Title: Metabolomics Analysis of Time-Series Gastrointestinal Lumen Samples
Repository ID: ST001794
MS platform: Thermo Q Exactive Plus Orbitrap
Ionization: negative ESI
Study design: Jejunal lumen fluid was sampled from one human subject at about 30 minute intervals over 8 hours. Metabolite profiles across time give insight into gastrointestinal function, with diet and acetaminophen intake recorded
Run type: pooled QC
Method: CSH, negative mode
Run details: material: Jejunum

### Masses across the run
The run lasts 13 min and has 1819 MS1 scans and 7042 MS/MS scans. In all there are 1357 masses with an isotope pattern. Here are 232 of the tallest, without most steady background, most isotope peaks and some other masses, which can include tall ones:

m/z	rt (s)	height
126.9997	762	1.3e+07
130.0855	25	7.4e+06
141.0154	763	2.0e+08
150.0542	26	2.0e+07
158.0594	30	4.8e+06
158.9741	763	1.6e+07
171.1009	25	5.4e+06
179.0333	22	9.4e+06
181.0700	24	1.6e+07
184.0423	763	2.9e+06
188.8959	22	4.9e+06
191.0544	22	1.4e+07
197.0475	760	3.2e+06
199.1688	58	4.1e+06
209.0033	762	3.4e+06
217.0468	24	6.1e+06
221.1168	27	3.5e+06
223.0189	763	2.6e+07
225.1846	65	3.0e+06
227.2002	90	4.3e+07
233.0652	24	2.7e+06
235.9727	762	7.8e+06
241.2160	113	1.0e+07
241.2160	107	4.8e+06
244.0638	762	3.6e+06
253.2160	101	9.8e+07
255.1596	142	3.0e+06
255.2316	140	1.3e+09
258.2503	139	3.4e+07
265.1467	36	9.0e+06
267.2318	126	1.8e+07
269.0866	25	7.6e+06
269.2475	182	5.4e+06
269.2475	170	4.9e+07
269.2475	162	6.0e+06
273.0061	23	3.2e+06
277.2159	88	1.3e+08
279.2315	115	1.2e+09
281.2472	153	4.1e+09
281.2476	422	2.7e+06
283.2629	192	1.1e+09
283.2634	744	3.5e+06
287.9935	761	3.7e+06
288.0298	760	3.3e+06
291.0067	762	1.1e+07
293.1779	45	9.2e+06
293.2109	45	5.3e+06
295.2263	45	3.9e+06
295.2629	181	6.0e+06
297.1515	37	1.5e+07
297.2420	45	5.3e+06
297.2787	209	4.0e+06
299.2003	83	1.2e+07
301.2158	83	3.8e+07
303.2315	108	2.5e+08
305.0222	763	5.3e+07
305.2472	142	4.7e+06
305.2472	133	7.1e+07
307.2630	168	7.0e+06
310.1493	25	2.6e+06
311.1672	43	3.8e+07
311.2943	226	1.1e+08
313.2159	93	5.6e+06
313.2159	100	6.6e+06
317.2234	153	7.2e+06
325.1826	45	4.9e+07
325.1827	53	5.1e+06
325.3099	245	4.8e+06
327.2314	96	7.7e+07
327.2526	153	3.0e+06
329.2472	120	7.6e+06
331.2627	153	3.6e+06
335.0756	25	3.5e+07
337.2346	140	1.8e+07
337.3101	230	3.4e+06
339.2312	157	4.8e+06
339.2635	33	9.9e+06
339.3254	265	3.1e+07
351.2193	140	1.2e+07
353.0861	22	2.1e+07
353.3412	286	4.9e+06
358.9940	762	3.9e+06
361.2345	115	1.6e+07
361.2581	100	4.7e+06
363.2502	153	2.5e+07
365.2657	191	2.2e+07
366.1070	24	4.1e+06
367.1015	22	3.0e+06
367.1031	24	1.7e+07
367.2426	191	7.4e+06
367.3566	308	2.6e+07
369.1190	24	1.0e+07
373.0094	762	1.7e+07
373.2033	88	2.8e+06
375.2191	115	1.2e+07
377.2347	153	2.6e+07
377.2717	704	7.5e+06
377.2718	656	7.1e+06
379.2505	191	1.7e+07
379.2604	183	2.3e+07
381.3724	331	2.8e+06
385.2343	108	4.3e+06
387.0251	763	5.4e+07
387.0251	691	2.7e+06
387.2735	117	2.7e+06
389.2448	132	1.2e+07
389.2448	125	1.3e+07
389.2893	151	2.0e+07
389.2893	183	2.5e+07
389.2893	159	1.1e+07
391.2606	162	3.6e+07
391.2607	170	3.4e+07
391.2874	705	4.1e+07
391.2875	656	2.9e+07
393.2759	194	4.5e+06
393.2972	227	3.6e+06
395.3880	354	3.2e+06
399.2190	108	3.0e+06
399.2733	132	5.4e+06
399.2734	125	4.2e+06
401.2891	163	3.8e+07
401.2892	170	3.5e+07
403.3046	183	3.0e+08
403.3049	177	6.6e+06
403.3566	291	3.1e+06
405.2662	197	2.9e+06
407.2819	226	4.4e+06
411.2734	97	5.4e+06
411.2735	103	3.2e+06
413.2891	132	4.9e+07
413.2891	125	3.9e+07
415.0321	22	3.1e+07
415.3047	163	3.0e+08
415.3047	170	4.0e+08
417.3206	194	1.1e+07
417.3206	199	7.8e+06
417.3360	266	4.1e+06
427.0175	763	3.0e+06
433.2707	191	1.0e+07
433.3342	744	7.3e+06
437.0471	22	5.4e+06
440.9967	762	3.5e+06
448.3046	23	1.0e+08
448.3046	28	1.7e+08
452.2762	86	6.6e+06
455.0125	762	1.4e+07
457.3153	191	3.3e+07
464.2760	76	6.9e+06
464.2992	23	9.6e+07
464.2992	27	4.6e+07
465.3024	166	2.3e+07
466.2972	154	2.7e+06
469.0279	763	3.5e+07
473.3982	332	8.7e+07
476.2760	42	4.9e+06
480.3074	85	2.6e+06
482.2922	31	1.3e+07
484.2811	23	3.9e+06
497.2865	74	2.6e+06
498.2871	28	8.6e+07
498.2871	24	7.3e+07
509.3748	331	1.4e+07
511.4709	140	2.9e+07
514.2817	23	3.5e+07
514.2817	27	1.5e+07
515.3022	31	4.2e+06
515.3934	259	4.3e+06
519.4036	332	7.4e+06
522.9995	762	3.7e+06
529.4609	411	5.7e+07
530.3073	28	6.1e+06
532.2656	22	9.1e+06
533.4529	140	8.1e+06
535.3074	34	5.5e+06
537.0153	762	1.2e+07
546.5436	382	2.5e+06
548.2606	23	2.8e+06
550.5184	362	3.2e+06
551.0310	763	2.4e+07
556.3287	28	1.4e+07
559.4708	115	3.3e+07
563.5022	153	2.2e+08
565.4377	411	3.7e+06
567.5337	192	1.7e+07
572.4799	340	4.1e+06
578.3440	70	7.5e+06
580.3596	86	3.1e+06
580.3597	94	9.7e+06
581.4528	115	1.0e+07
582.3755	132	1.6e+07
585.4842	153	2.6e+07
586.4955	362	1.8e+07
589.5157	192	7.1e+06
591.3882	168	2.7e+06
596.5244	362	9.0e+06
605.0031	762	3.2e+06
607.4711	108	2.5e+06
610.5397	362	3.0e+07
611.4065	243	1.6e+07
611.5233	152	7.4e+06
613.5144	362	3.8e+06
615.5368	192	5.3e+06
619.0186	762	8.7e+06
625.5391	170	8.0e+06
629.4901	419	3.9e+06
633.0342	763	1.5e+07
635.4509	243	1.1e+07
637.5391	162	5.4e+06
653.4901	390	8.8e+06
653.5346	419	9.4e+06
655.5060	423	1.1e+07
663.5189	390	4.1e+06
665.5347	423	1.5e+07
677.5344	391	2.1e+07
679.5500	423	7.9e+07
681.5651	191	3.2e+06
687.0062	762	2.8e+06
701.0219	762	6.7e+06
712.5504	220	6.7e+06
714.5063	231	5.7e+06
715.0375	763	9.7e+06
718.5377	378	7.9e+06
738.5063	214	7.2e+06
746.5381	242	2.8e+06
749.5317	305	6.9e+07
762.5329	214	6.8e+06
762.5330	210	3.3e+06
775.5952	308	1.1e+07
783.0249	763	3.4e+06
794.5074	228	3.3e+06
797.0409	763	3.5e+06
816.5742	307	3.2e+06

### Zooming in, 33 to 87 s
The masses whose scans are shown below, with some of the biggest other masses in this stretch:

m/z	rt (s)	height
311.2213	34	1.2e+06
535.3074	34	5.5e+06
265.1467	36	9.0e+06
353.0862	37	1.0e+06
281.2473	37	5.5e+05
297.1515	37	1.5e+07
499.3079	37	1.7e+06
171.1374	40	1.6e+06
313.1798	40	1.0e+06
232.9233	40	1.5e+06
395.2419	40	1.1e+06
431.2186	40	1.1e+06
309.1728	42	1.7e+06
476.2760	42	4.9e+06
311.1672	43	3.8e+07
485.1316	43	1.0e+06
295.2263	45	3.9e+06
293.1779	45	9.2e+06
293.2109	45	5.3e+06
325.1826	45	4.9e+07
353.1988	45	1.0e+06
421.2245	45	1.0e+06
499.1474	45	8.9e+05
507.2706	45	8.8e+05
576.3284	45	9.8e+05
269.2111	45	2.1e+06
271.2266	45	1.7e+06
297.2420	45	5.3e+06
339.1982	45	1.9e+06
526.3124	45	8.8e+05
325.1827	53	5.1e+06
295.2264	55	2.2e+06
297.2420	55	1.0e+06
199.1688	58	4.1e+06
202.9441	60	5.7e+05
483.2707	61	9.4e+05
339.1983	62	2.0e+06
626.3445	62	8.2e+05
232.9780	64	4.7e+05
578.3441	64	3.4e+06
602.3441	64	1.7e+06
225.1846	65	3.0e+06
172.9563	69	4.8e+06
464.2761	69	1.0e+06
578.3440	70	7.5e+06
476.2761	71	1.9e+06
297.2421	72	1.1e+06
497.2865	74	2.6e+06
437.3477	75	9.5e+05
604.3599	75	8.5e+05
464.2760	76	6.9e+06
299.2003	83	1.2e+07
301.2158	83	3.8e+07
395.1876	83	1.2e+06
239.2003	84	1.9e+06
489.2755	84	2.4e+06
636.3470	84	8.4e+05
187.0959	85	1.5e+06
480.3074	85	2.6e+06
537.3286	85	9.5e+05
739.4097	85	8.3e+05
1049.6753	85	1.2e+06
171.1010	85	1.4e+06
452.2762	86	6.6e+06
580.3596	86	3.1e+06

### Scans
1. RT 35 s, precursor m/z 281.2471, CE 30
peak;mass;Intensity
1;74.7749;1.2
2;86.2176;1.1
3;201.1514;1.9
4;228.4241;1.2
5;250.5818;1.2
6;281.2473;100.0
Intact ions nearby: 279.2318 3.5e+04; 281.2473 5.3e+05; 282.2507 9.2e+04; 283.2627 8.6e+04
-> Tentative composition C18H33O2-. This scan alone may not settle the call.

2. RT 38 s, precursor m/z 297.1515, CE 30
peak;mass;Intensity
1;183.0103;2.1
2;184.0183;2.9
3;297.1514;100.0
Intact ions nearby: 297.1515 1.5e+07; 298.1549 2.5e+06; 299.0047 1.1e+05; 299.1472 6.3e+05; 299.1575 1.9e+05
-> C16H25O3S-; most likely C16H26O3S as [M-H]-. No structure assigned. Estimated probability 0.99. Likely class: Benzene and substituted derivatives.
Candidates for C16H26O3S [M-H]-, with the chance of each:
- 4-decan-2-ylbenzenesulfonic acid, CCCCCCCCC(C)c1ccc(S(=O)(=O)O)cc1, p=0.23
- 4-decan-3-ylbenzenesulfonic acid, CCCCCCCC(CC)c1ccc(S(=O)(=O)O)cc1, p=0.06
- C10-LAS, CCCCCCC(CCC)c1ccc(S(=O)(=O)O)cc1, p=0.04
- 4-decan-5-ylbenzenesulfonic acid, CCCCCC(CCCC)c1ccc(S(=O)(=O)O)cc1, p=0.04
- not listed, p=0.63
Peak formulas, by exact mass:
- m/z 183.0103 C8H7O3S-
- m/z 184.0183 C8H8O3S-•
- m/z 297.1514 C16H25O3S- precursor

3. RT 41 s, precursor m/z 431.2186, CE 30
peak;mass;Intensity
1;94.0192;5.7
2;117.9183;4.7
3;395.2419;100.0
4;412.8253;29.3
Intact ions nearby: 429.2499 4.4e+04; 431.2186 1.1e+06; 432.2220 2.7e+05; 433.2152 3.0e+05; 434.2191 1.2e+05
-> C22H36ClO6-; most likely C22H36O6 as [M+Cl]-. No structure assigned. This scan alone may not settle the call. Estimated probability 0.71.
Candidates for C22H36O6 [M+Cl]-, with the chance of each:
- CC(C)(C)c1cc(CCC(=O)OCC(CO)(CO)CO)cc(C(C)(C)C)c1O, p=0.32
- CC(C)(C)c1cc(CCC(=O)C(O)C(CO)(CO)CO)cc(C(C)(C)C)c1O, p=0.03
- not listed, p=0.65
Peak formulas, by exact mass:
- m/z 395.2419 C22H35O6- loss of HCl

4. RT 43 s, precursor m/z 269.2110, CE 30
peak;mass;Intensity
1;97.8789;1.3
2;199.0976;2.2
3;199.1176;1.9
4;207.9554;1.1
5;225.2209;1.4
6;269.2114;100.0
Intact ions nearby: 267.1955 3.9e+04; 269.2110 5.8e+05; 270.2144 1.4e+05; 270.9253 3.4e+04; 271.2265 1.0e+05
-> The ion is C16H29O3-. This scan alone may not settle the call.

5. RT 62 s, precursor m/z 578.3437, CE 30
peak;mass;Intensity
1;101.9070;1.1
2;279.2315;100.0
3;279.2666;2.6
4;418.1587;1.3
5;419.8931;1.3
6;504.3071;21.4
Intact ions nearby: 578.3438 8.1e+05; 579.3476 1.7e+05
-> A weak lead: LPC 18:2, C26H50NO7P, [M+CH3COO]-. Estimated probability 0.54.
Peak formulas, by exact mass:
- m/z 279.2315 C18H31O2-
- m/z 504.3071 C25H47NO7P- loss of C3H6O2

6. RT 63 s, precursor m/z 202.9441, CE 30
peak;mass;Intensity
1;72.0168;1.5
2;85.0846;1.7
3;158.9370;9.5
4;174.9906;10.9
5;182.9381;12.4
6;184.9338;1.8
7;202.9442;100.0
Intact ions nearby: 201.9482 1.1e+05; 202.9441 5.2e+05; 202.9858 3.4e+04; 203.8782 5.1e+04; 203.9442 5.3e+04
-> Likely inorganic or metal-containing ion. Estimated probability 0.80.

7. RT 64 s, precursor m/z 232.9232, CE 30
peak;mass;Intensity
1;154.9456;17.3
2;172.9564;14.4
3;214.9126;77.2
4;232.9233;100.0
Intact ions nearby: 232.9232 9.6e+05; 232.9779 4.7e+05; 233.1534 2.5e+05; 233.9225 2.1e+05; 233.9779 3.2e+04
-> Likely inorganic or metal-containing ion. Estimated probability 0.80.

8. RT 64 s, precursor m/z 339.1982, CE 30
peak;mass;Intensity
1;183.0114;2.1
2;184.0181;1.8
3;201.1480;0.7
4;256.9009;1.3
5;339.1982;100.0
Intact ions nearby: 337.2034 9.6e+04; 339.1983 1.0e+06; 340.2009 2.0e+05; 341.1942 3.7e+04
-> Tentative composition C19H31O3S-. This scan alone may not settle the call. Estimated probability 0.73.
Peak formulas, by exact mass:
- m/z 183.0114 C8H7O3S-
- m/z 184.0181 C8H8O3S-•
- m/z 201.1480 C11H21O3-
- m/z 339.1982 C19H31O3S- precursor

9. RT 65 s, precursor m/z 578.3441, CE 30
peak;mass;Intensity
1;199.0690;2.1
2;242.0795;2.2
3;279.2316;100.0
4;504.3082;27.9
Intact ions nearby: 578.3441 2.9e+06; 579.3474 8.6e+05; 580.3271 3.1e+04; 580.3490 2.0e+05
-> A weak lead: LPC 18:2, C26H50NO7P, [M+CH3COO]-. Estimated probability 0.67.
Peak formulas, by exact mass:
- m/z 279.2316 C18H31O2-
- m/z 504.3082 C25H47NO7P- loss of C3H6O2

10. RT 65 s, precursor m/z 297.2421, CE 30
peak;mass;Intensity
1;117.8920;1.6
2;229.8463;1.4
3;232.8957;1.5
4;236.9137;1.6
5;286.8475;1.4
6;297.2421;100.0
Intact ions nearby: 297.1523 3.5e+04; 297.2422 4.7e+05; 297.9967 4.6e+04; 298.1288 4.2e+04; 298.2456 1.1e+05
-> Tentative composition C18H33O3-. Possibly formed in the source.

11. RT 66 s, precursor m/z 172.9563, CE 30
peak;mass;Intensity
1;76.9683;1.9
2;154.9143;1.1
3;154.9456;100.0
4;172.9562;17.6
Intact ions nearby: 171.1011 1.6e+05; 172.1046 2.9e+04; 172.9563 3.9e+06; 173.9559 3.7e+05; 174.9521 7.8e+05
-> Tentative composition C7H3Cl2O-. Possibly formed in the source. Estimated probability 0.84.

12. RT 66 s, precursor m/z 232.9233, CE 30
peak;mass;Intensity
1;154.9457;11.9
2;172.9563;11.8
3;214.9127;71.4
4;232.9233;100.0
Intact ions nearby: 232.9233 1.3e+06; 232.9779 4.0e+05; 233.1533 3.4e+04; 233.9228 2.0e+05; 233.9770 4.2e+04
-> Likely inorganic or metal-containing ion. Estimated probability 0.80.

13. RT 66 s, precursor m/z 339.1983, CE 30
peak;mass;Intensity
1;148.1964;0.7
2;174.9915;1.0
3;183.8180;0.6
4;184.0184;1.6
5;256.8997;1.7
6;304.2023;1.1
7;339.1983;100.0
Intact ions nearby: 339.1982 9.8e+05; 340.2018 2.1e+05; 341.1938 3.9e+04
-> Tentative composition C19H31O3S-. This scan alone may not settle the call.

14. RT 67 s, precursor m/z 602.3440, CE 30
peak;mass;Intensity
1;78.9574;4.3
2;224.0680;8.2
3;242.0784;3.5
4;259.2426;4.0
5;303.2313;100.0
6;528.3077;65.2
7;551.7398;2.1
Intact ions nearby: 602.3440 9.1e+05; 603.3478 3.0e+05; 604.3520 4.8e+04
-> Likely the lipid LPC 20:4 (C28H50NO7P, [M+CH3COO]-). Estimated probability 0.82.
Peak formulas, by exact mass:
- m/z 224.0680 C7H15NO5P-
- m/z 259.2426 C19H31-
- m/z 303.2313 C20H31O2-
- m/z 528.3077 C27H47NO7P- loss of C3H6O2

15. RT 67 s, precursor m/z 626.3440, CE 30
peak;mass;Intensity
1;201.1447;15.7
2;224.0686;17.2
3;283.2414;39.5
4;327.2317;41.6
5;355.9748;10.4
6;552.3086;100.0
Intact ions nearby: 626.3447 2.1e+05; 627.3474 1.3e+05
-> Tentative composition C32H53NO9P-.

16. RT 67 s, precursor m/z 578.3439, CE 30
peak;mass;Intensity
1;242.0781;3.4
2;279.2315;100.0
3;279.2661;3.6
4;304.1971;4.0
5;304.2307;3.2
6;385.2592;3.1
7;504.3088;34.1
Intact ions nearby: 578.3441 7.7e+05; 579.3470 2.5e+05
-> Likely the lipid LPC 18:2 (C26H50NO7P, [M+CH3COO]-). Estimated probability 0.84.
Peak formulas, by exact mass:
- m/z 279.2315 C18H31O2-

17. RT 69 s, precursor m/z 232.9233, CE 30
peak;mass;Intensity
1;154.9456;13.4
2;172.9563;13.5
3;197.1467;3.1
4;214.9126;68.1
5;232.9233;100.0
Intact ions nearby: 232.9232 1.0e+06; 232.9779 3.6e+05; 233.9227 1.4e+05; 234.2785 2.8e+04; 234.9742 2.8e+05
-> Likely inorganic or metal-containing ion. Estimated probability 0.80.

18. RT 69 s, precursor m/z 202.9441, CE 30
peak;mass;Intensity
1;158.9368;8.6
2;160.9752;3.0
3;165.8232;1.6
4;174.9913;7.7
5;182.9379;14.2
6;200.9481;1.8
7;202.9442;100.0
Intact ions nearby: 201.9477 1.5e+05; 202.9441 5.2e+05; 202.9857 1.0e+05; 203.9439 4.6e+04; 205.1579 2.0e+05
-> Likely inorganic or metal-containing ion. Estimated probability 0.80.

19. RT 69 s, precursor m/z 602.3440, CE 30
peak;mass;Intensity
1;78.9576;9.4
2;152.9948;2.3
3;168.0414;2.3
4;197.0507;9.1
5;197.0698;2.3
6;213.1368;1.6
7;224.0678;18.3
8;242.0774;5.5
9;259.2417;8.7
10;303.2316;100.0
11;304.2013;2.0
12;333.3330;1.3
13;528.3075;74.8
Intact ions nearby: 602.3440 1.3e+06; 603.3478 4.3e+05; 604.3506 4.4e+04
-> Tentative composition C30H53NO9P-. Estimated probability 0.82. Likely class: Glycerophospholipids.
Peak formulas, by exact mass:
- m/z 78.9576 O3P-
- m/z 224.0678 C7H15NO5P-
- m/z 242.0774 C7H17NO6P-
- m/z 259.2417 C19H31-
- m/z 303.2316 C20H31O2-
- m/z 528.3075 C27H47NO7P- loss of C3H6O2

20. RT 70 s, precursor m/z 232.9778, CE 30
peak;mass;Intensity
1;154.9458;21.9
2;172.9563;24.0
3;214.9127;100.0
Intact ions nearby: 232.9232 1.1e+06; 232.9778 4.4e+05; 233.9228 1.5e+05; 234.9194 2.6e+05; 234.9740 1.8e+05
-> Likely inorganic or metal-containing ion. Estimated probability 0.80. The spectrum may be mixed.

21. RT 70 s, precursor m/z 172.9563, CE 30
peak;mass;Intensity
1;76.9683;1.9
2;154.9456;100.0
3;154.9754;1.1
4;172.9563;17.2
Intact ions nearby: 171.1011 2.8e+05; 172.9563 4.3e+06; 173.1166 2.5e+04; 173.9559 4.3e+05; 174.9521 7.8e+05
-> Tentative composition C7H3Cl2O-. Possibly formed in the source. Estimated probability 0.84.

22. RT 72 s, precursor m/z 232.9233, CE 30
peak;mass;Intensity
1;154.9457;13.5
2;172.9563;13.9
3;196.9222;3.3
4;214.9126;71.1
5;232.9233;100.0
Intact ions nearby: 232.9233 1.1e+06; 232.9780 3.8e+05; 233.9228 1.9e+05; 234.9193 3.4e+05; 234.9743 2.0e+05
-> Likely inorganic or metal-containing ion. Estimated probability 0.80.

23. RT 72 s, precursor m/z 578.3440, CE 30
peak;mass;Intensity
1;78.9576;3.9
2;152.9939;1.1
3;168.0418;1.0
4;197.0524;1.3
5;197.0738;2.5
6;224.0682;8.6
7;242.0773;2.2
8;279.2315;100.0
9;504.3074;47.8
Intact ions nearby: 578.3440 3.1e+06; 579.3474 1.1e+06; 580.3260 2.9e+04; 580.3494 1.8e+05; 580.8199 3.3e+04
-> Likely the lipid LPC 18:2 (C26H50NO7P, [M+CH3COO]-). Estimated probability 0.86.
Peak formulas, by exact mass:
- m/z 224.0682 C7H15NO5P-
- m/z 279.2315 C18H31O2-
- m/z 504.3074 C25H47NO7P- loss of C3H6O2

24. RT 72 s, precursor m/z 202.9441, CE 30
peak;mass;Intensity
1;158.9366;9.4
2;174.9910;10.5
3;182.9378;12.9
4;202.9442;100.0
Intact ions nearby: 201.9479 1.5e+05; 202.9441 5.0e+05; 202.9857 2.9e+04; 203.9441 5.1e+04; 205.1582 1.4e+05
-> Likely inorganic or metal-containing ion. Estimated probability 0.80.

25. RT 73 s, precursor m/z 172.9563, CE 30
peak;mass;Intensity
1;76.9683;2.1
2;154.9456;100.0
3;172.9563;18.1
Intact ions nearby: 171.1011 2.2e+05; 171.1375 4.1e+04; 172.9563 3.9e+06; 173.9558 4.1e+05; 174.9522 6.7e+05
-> Tentative composition C7H3Cl2O-. Possibly formed in the source. Estimated probability 0.83.

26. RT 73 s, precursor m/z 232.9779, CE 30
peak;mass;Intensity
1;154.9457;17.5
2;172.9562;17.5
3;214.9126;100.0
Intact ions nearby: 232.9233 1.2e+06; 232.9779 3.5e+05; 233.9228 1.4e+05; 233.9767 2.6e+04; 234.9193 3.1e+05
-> Likely inorganic or metal-containing ion. Estimated probability 0.80. The spectrum may be mixed.

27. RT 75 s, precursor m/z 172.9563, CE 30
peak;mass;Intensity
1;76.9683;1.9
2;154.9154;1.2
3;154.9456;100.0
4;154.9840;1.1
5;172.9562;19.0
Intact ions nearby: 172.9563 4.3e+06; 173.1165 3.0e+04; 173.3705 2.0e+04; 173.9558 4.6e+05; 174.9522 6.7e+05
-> Tentative composition C7H3Cl2O-. Possibly formed in the source. Estimated probability 0.83.

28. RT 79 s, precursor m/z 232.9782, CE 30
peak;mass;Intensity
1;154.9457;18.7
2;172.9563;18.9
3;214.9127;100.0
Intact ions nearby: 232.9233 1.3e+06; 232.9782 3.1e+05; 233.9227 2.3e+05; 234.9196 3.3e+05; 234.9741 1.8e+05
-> Likely inorganic or metal-containing ion. Estimated probability 0.80. The spectrum may be mixed.

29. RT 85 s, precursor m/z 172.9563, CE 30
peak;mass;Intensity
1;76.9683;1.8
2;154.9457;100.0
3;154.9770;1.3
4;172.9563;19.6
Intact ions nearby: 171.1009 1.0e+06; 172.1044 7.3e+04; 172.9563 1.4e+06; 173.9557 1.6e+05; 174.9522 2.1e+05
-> The ion is C7H3Cl2O-. Possibly formed in the source. Estimated probability 0.96.

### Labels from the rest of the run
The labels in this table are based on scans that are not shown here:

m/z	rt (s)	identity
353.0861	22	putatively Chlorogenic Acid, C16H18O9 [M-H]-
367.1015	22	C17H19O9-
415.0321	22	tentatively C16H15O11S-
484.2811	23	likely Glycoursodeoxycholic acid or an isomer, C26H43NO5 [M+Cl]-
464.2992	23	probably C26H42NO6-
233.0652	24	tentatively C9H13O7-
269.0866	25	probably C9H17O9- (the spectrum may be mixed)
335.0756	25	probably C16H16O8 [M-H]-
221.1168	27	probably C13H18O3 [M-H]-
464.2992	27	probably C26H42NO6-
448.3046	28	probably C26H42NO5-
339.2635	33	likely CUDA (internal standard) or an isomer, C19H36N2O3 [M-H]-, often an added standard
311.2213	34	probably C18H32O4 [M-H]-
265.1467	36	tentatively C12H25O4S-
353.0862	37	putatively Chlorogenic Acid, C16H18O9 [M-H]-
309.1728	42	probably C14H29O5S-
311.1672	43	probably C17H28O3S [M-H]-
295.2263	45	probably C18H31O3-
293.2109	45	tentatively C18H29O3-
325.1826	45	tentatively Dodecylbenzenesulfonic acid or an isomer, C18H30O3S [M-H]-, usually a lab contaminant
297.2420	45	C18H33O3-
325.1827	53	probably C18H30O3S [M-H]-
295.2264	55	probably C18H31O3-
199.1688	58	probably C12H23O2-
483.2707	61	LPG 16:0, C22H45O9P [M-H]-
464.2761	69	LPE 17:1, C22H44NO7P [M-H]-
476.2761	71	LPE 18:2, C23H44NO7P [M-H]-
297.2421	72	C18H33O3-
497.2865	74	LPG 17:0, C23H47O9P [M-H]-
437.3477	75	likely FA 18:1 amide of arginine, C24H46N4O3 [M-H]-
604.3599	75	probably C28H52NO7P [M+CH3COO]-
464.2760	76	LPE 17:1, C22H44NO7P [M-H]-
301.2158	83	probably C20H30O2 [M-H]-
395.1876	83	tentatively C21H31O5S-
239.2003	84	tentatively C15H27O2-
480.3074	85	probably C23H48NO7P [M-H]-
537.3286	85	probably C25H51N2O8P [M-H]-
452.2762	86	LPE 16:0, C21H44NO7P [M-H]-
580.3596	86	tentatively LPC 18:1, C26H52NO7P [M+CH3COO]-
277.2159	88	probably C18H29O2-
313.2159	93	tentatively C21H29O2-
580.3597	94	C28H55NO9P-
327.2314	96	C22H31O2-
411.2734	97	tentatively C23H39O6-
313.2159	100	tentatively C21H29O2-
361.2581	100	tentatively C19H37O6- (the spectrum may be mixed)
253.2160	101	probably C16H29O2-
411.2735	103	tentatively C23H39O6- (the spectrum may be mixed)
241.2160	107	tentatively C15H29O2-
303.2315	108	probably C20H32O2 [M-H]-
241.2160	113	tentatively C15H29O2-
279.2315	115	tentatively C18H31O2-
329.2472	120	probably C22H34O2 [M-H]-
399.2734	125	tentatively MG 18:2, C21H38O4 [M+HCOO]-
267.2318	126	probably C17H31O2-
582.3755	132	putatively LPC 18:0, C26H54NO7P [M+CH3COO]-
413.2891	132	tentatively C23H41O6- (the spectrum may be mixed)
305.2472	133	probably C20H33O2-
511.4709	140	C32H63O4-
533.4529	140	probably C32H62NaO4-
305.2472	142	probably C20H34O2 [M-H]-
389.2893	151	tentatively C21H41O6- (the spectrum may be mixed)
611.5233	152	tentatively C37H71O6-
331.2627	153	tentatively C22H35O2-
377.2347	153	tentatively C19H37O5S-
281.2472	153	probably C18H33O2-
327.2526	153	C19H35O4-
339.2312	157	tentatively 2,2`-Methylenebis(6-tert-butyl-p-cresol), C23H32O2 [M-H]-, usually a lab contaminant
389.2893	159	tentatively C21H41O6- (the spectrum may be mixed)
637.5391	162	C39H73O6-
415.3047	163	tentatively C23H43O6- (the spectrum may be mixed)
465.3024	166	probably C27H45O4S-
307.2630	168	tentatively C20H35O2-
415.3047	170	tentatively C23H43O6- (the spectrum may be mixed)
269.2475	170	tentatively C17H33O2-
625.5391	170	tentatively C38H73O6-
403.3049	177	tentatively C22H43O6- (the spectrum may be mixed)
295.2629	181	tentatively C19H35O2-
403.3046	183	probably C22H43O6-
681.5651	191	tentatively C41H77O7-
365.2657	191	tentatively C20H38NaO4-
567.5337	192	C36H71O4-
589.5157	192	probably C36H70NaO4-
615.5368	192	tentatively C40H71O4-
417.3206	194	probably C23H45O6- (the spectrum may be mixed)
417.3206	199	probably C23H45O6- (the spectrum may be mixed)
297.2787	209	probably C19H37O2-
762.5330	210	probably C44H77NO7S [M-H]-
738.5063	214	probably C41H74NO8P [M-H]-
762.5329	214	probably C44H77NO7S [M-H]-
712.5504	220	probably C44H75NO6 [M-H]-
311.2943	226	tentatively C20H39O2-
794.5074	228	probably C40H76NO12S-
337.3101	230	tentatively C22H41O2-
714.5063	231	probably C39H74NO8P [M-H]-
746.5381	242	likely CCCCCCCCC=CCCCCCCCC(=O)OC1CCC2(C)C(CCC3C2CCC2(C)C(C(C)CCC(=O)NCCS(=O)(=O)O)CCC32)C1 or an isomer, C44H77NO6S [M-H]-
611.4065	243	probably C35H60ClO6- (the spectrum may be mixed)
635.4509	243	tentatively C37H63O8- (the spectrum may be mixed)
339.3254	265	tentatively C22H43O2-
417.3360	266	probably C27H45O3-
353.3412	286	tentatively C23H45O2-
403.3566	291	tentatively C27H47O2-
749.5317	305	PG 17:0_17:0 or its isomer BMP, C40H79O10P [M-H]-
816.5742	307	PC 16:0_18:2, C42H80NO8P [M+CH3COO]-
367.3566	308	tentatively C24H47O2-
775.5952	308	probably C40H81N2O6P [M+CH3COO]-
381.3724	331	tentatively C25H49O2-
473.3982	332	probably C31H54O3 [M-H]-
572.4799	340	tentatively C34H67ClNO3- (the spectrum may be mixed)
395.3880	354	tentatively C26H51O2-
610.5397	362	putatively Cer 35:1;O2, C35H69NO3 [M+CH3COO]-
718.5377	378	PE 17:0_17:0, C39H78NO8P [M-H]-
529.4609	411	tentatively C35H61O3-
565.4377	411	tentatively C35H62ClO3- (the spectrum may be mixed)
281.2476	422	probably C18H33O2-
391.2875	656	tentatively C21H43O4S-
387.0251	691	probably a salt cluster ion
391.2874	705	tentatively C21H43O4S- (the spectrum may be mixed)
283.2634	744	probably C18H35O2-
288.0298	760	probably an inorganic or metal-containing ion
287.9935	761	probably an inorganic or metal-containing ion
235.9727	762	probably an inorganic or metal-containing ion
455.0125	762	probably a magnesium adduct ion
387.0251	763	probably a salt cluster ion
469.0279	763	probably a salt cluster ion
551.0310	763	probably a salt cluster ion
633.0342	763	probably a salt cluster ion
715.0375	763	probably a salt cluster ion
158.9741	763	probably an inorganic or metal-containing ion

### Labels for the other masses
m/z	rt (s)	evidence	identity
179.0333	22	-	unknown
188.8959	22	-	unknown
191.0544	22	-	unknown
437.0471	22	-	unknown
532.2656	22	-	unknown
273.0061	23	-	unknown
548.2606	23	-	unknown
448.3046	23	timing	probably [M-H]- of the molecule that gives 484.2811 (likely Glycoursodeoxycholic acid or an isomer)
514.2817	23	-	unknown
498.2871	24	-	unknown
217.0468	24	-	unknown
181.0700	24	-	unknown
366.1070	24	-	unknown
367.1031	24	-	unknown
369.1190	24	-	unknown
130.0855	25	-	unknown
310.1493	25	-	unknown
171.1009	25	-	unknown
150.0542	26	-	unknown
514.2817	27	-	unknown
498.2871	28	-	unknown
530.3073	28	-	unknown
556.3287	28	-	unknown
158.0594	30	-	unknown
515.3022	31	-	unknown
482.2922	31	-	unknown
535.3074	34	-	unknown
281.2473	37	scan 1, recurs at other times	tentatively C18H33O2- (perhaps background, or a peak's tail)
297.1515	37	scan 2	probably C16H26O3S [M-H]-
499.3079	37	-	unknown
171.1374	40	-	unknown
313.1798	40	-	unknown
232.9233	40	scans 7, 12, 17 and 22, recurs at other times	probably an inorganic or metal-containing ion (perhaps background, or a peak's tail)
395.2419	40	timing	probably [M-H]- of the molecule that gives 431.2186 (C22H36O6)
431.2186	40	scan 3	probably C22H36O6 [M+Cl]-
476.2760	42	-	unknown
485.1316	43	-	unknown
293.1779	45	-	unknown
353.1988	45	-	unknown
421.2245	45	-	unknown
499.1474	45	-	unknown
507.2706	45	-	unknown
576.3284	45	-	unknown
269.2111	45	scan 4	probably C16H29O3-
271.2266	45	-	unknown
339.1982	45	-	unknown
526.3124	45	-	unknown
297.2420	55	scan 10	tentatively C18H33O3-
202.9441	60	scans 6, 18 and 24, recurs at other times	probably an inorganic or metal-containing ion (perhaps background, or a peak's tail)
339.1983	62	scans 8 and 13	tentatively C19H31O3S-
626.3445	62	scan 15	tentatively C32H53NO9P-
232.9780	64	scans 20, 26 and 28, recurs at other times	probably an inorganic or metal-containing ion (perhaps background, or a peak's tail)
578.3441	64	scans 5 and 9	tentatively LPC 18:2, C26H50NO7P [M+CH3COO]-
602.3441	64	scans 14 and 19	likely LPC 20:4, C28H50NO7P [M+CH3COO]-
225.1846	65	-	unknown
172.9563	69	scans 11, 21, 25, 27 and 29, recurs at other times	tentatively C7H3Cl2O- (perhaps background, or a peak's tail)
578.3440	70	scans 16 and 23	likely LPC 18:2, C26H50NO7P [M+CH3COO]-
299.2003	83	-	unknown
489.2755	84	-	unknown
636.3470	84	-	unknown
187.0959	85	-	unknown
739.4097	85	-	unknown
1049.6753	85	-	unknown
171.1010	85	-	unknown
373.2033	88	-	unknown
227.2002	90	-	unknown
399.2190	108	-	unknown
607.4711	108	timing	probably [2M-H]- of the molecule that gives 303.2315 (C20H32O2)
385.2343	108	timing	probably [M-H+CH3COONa]- of the molecule that gives 303.2315 (C20H32O2)
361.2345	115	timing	probably [M-H+CH3COONa]- of the molecule that gives 279.2315 (tentatively C18H32O2)
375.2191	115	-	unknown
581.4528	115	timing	probably [2M+Na-2H]- of the molecule that gives 279.2315 (tentatively C18H32O2)
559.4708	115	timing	probably [2M-H]- of the molecule that gives 279.2315 (tentatively C18H32O2)
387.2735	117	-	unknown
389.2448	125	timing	probably [M+Cl]- of the molecule that gives 399.2734 (tentatively MG 18:2)
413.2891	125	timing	probably [M+CH3COO]- of the molecule that gives 399.2734 (tentatively MG 18:2)
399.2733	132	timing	probably [M+HCOO]- of the molecule that gives 413.2891 (tentatively C21H38O4)
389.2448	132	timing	probably [M+Cl]- of the molecule that gives 413.2891 (tentatively C21H38O4)
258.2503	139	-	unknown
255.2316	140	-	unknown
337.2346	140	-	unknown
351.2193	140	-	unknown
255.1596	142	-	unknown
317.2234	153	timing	probably [M+Cl]- of the molecule that gives 281.2472 (C18H34O2)
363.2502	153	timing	probably [M-H+CH3COONa]- of the molecule that gives 281.2472 (C18H34O2)
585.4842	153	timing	probably [2M+Na-2H]- of the molecule that gives 281.2472 (C18H34O2)
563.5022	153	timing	probably [2M-H]- of the molecule that gives 281.2472 (C18H34O2)
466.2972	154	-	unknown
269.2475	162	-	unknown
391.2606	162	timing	probably [M+Cl]- of the molecule that gives 415.3047 (tentatively C21H40O4)
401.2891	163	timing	probably [M+HCOO]- of the molecule that gives 415.3047 (tentatively C21H40O4)
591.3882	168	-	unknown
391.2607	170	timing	probably [M+Cl]- of the molecule that gives 415.3047 (tentatively C21H40O4)
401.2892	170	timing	probably [M+HCOO]- of the molecule that gives 415.3047 (tentatively C21H40O4)
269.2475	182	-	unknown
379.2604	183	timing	probably [M+Cl]- of the molecule that gives 403.3046 (C20H40O4)
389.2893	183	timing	probably [M+HCOO]- of the molecule that gives 403.3046 (C20H40O4)
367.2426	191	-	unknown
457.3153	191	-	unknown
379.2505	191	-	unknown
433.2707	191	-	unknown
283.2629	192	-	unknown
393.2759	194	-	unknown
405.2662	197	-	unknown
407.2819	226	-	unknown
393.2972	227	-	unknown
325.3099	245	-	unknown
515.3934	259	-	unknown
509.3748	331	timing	probably [M+Cl]- of the molecule that gives 473.3982 (C31H54O3)
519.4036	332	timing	probably [M+HCOO]- of the molecule that gives 473.3982 (C31H54O3)
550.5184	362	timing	probably [M-H]- of the molecule that gives 610.5397 (putatively Cer 35:1;O2)
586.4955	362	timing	probably [M+Cl]- of the molecule that gives 610.5397 (putatively Cer 35:1;O2)
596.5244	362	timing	probably [M+HCOO]- of the molecule that gives 610.5397 (putatively Cer 35:1;O2)
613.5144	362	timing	probably [M+NO3]- of the molecule that gives 610.5397 (putatively Cer 35:1;O2)
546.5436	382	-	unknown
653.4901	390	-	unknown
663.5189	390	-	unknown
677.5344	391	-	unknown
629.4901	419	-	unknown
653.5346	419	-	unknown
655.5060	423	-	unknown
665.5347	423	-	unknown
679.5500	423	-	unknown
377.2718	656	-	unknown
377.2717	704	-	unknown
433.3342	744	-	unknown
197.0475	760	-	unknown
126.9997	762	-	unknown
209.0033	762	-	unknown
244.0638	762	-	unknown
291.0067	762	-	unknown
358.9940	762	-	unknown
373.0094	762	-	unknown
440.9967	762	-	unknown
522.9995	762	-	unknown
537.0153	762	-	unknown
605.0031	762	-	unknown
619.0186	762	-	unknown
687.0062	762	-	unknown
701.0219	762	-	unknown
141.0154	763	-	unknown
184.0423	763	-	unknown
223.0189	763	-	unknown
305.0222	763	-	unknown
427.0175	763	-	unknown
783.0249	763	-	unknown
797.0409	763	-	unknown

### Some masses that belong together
- At 23 s, 2 masses probably come from one molecule, likely Glycoursodeoxycholic acid or an isomer (C26H43NO5): 484.2811 [M+Cl]- and 448.3046 [M-H]-.
- At 40 s, 2 masses probably come from one molecule, C22H36O6: 431.2186 [M+Cl]- and 395.2419 [M-H]-.
- At 108 s, 3 masses probably come from one molecule, C20H32O2: 303.2315 [M-H]-, 385.2343 [M-H+CH3COONa]- and 607.4711 [2M-H]-.
- At 115 s, 4 masses probably come from one molecule, C18H32O2: 279.2315 [M-H]-, 361.2345 [M-H+CH3COONa]-, 559.4708 [2M-H]- and 581.4528 [2M+Na-2H]-.
- At 125 s, 3 masses probably come from one molecule, tentatively MG 18:2 (C21H38O4): 399.2734 [M+HCOO]-, 413.2891 [M+CH3COO]- and 389.2448 [M+Cl]-.
- At 132 s, 3 masses probably come from one molecule, C21H38O4: 413.2891 [M+CH3COO]-, 399.2733 [M+HCOO]- and 389.2448 [M+Cl]-.
- At 153 s, 5 masses probably come from one molecule, C18H34O2: 281.2472 [M-H]-, 317.2234 [M+Cl]-, 363.2502 [M-H+CH3COONa]-, 563.5022 [2M-H]- and 585.4842 [2M+Na-2H]-.
- At 163 s, 3 masses probably come from one molecule, C21H40O4: 415.3047 [M+CH3COO]-, 401.2891 [M+HCOO]- and 391.2606 [M+Cl]-.
- At 170 s, 3 masses probably come from one molecule, C21H40O4: 415.3047 [M+CH3COO]-, 401.2892 [M+HCOO]- and 391.2607 [M+Cl]-.
- At 183 s, 3 masses probably come from one molecule, C20H40O4: 403.3046 [M+CH3COO]-, 389.2893 [M+HCOO]- and 379.2604 [M+Cl]-.
- At 332 s, 3 masses probably come from one molecule, C31H54O3: 473.3982 [M-H]-, 519.4036 [M+HCOO]- and 509.3748 [M+Cl]-.
- At 362 s, 5 masses probably come from one molecule, putatively Cer 35:1;O2 (C35H69NO3): 610.5397 [M+CH3COO]-, 550.5184 [M-H]-, 596.5244 [M+HCOO]-, 586.4955 [M+Cl]- and 613.5144 [M+NO3]-.